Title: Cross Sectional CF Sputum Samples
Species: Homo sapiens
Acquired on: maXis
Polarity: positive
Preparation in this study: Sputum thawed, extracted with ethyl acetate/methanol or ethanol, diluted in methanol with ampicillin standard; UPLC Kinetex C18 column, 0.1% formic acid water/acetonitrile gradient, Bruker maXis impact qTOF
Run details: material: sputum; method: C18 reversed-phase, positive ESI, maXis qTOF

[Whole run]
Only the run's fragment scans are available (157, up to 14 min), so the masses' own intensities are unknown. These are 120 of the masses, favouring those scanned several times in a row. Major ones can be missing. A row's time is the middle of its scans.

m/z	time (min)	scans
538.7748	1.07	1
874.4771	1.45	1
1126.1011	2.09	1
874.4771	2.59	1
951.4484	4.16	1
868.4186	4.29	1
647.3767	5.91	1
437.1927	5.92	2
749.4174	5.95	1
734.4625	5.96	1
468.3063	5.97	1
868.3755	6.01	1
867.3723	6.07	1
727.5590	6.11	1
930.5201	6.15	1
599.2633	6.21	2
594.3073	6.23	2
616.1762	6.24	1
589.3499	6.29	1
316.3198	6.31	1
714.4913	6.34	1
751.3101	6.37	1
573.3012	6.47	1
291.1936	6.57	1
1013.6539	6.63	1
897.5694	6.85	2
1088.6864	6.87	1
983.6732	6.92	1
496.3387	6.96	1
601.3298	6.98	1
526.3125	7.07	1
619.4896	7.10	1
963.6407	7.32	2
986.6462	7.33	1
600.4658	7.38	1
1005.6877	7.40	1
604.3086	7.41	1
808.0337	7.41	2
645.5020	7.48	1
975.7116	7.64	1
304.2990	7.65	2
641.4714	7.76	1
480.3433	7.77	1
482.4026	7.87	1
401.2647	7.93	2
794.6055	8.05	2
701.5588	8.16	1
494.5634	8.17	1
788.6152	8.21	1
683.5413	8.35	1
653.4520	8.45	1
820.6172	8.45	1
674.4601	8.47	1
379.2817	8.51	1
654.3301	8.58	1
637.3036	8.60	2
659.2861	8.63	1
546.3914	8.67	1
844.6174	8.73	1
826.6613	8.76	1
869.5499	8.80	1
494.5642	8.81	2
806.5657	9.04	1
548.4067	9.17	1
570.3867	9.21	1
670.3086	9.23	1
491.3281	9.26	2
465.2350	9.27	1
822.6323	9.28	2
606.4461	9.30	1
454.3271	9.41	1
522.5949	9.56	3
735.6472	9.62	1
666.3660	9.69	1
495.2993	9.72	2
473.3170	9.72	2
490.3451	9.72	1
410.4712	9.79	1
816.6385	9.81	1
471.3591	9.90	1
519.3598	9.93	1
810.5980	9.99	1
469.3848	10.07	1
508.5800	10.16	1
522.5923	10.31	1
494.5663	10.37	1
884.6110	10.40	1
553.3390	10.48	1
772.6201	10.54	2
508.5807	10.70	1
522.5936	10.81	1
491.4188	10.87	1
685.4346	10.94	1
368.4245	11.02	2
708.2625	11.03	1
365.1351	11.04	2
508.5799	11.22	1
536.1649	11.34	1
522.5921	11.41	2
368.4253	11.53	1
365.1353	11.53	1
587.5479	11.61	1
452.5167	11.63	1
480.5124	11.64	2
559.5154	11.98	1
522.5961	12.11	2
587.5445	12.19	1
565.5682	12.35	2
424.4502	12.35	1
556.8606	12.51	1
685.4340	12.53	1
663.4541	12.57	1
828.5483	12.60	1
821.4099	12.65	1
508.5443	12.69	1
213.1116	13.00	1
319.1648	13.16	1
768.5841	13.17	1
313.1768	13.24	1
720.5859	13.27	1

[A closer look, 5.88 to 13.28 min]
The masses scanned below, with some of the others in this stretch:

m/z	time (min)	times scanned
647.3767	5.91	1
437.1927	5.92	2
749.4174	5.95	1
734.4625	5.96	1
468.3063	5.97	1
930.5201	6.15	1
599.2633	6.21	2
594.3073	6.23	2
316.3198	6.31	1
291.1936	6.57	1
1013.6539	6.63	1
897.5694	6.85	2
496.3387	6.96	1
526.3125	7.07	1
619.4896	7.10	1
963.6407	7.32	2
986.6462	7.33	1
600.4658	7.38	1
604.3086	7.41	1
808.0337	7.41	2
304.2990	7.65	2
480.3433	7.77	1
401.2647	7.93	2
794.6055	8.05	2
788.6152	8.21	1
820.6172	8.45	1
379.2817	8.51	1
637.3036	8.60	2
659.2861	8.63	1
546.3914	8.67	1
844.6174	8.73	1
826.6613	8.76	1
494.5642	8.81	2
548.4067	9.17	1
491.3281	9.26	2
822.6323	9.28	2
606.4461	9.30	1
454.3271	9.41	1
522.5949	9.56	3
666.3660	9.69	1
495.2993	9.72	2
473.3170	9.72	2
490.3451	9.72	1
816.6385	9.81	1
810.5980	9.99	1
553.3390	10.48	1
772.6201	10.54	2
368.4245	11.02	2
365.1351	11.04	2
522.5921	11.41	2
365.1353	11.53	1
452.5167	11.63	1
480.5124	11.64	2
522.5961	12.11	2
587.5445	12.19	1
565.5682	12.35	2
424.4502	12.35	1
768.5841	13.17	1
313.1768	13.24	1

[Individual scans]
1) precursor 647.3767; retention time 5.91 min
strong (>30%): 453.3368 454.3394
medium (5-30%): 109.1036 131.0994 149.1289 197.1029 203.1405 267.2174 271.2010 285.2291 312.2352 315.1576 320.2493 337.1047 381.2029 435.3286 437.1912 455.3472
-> Ion formula probably C36H55O10+. Some main peaks are unassigned, so the spectrum may be mixed.

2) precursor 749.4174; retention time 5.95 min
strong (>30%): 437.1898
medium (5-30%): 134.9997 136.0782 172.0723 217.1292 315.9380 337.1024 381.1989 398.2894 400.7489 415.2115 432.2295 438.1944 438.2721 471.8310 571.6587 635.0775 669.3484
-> Not annotated.

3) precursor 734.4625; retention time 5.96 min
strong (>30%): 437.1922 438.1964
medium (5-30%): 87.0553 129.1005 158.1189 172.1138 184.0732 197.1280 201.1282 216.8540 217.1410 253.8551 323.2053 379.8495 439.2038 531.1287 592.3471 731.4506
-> Low-mass fragments fit 87.0553 C3H7N2O+.

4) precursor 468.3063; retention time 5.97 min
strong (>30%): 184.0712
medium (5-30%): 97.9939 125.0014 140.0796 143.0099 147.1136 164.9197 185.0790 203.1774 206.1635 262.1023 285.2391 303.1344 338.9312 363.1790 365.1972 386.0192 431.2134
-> Ion formula C22H47NO7P+; adduct and structure open. This scan alone may not settle the call.

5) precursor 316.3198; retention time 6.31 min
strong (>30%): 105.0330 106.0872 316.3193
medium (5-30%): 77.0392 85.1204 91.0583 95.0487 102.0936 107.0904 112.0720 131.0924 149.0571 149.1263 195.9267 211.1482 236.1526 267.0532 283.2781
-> Ion formula probably C19H42NO2+.

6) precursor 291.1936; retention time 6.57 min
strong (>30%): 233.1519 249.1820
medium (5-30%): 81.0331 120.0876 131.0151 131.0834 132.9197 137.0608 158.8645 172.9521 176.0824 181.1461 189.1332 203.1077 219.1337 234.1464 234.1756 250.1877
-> Ion formula C18H27O3+; adduct and structure open. This scan alone may not settle the call. Some main peaks are unassigned, so the spectrum may be mixed.

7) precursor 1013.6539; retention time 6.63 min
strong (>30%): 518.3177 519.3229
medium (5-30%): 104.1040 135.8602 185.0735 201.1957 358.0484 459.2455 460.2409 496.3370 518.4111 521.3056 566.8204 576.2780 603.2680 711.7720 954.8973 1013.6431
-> Ion formula C48H100N2NaO14P2+; adduct and structure open. This scan alone may not settle the call.
Assigned peaks: 201.1957 = C11H25N2O+; 1013.6431 = C48H100N2NaO14P2+ precursor

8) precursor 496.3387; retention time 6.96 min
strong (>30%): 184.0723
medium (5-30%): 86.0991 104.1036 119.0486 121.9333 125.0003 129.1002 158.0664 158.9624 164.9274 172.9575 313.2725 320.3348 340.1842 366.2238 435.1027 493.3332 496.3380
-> Ion formula C24H51NO7P+; adduct and structure open.

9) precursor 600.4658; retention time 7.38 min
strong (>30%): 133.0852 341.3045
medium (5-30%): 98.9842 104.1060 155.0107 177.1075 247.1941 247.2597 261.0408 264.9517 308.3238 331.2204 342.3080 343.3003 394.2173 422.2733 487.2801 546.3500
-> Ion formula probably C30H66NO10+. The call may need more than this one scan. Some main peaks are unassigned, so the spectrum may be mixed.

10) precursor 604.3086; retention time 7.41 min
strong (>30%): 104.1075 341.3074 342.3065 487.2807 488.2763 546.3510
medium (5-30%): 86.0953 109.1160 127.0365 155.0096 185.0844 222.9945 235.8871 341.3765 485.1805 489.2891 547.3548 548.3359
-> Low-mass fragments fit 104.1075 C5H14NO+, 86.0953 C5H12N+.

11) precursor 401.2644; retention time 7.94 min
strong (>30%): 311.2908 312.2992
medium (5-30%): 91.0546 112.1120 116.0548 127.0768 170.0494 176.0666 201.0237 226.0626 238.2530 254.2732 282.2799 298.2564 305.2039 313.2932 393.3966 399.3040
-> Low-mass fragments fit 112.1120 C7H14N+, 91.0546 C7H7+.

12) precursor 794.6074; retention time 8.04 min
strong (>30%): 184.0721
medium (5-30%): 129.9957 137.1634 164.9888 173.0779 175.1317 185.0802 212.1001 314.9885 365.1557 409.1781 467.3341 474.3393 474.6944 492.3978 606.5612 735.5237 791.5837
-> Probably PC O-38:5, C46H84NO7P, as [M+H]+.
Assigned peaks: 175.1317 = C9H19O3+; 184.0721 = C5H15NO4P+; 185.0802 = C9H13O4+

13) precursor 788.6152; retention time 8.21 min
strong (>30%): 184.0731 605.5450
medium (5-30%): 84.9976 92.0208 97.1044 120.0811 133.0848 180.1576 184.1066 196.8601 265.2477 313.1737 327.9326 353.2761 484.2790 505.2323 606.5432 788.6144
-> Probably PC 36:1, C44H86NO8P, as [M+H]+.
Assigned peaks: 120.0811 = C8H10N+; 184.0731 = C5H15NO4P+; 606.5432 = C38H72NO4+; 788.6144 = C44H87NO8P+ precursor

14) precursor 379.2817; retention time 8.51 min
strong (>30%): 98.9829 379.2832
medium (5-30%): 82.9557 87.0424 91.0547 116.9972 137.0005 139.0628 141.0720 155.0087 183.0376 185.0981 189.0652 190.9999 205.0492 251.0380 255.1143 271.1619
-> Ion formula probably C21H40NaO4+. This scan alone may not settle the call. Some main peaks are unassigned, so the spectrum may be mixed.

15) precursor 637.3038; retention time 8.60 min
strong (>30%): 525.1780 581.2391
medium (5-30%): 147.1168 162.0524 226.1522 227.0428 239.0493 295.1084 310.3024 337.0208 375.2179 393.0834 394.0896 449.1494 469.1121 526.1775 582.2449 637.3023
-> Ion formula probably C33H51O8P2+.
Assigned peaks: 147.1168 = C11H15+; 375.2179 = C22H31O5+; 393.0834 = C15H23O8P2+; 449.1494 = C19H31O8P2+; 525.1780 = C25H35O8P2+; 581.2391 = C29H43O8P2+; 637.3023 = C33H51O8P2+ precursor
Candidates for C33H50O8P2 [M+H]+, with the chance of each: 0.47 CC(C)(C)c1ccc(OP2(=O)OCC3(CO2)COP(=O)(Oc2ccc(C(C)(C)C)cc2C(C)(C)C)OC3)c(C(C)(C)C)c1; 0.53 other

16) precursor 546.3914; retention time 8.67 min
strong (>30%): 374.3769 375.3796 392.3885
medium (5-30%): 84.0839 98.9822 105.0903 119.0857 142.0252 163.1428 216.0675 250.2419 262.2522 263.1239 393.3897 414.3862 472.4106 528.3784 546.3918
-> Low-mass fragments fit 119.0857 C9H11+, 105.0903 C5H13O2+.

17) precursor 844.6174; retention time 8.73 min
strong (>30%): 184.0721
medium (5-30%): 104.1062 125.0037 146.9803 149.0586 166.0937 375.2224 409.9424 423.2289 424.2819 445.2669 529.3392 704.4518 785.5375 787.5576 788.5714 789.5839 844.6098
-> Ion formula C48H88NNaO7P+; adduct and structure open. This ion alone may not settle the call.

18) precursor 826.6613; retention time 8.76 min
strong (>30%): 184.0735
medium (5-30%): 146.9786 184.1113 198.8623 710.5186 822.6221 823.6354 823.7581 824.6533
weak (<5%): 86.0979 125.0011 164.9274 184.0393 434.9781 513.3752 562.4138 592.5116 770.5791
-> Ion formula probably C48H93NO7P+. This scan alone may not settle the call.
Assigned peaks: 184.0393 = C11H6NO2+; 184.0735 = C5H15NO4P+; 184.1113 = C13H14N+

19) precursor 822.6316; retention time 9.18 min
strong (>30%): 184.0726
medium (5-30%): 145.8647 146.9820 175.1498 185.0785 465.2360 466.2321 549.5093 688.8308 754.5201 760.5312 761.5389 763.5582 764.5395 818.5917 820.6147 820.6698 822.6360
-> A weak lead: PC O-40:5, C48H88NO7P, [M+H]+.
Assigned peaks: 184.0726 = C5H15NO4P+; 763.5582 = C45H80O7P+; 822.6360 = C48H89NO7P+ precursor

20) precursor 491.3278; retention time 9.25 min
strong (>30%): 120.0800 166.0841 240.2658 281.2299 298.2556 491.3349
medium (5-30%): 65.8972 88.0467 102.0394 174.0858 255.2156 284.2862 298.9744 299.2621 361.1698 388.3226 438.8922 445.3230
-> Precursor loses CH2O2 to 445.3230.

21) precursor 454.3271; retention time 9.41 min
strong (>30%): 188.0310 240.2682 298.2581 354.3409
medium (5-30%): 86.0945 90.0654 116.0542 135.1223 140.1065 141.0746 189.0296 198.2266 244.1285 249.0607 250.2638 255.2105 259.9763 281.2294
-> Ion formula probably C27H45NNaO3+. This ion alone may not settle the call. Some main peaks are unassigned, so the spectrum may be mixed.

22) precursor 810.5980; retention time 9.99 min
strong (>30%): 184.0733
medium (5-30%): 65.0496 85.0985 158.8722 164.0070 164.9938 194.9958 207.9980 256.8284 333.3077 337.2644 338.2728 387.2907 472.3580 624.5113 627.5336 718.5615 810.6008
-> Likely formula C46H84NO8P ([M+H]+, ion C46H85NO8P+). Class: Glycerophospholipids.
Assigned peaks: 164.9938 = C4H6O5P+; 184.0733 = C5H15NO4P+; 387.2907 = C25H39O3+; 472.3580 = C26H51NO4P+; 624.5113 = C37H71NO4P+; 627.5336 = C41H71O4+; 810.6008 = C46H85NO8P+ precursor

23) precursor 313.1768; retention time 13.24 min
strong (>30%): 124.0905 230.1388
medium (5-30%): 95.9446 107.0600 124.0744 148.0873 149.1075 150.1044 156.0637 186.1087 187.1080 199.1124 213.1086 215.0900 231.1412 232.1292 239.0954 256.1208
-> Low-mass fragments fit 107.0600 C6H7N2+.

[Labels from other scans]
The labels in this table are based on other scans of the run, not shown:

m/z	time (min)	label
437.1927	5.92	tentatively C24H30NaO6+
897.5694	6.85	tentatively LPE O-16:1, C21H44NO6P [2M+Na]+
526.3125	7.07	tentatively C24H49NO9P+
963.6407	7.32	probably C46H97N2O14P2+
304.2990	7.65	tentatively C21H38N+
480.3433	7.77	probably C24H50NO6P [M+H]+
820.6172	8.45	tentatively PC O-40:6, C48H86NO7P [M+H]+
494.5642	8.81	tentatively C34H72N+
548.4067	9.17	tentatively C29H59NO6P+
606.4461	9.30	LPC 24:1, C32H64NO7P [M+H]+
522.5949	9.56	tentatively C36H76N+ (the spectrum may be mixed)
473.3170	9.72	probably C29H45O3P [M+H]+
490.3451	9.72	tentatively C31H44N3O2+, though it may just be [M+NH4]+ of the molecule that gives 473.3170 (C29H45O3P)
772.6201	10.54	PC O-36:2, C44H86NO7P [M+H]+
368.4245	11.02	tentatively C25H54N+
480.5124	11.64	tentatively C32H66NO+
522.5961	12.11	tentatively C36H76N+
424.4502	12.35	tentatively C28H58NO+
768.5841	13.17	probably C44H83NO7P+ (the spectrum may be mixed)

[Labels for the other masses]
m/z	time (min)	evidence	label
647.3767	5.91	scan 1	tentatively C36H55O10+ (the spectrum may be mixed)
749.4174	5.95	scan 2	not assigned
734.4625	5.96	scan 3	not assigned
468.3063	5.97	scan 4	probably C22H47NO7P+
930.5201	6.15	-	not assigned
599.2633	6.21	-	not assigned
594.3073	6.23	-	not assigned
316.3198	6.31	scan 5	tentatively C19H42NO2+
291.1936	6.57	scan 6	probably C18H27O3+ (the spectrum may be mixed)
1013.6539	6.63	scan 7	probably C48H100N2NaO14P2+
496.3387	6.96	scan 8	probably C24H51NO7P+
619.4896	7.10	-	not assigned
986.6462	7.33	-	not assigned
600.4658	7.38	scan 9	tentatively C30H66NO10+ (the spectrum may be mixed)
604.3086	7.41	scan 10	not assigned
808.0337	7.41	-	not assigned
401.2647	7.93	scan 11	not assigned
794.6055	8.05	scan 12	likely PC O-38:5, C46H84NO7P [M+H]+
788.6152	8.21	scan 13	likely PC 36:1, C44H86NO8P [M+H]+
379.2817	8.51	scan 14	tentatively C21H40NaO4+ (the spectrum may be mixed)
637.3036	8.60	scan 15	tentatively C33H51O8P2+
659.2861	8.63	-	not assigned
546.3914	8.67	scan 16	not assigned
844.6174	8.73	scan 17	probably C48H88NNaO7P+
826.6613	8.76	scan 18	tentatively C48H93NO7P+
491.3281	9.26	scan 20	not assigned
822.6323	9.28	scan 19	tentatively PC O-40:5, C48H88NO7P [M+H]+
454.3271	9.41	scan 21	tentatively C27H45NNaO3+ (the spectrum may be mixed)
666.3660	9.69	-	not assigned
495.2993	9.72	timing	probably [M+Na]+ of the molecule that gives 473.3170 (C29H45O3P)
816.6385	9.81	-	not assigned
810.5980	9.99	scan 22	probably C46H84NO8P [M+H]+
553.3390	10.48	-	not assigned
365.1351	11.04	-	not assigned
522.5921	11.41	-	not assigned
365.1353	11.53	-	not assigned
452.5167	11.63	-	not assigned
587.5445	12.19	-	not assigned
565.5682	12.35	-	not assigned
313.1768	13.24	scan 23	not assigned

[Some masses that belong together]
- At 9.72 min, 2 masses probably come from one molecule, C29H45O3P: 473.3170 [M+H]+ and 495.2993 [M+Na]+.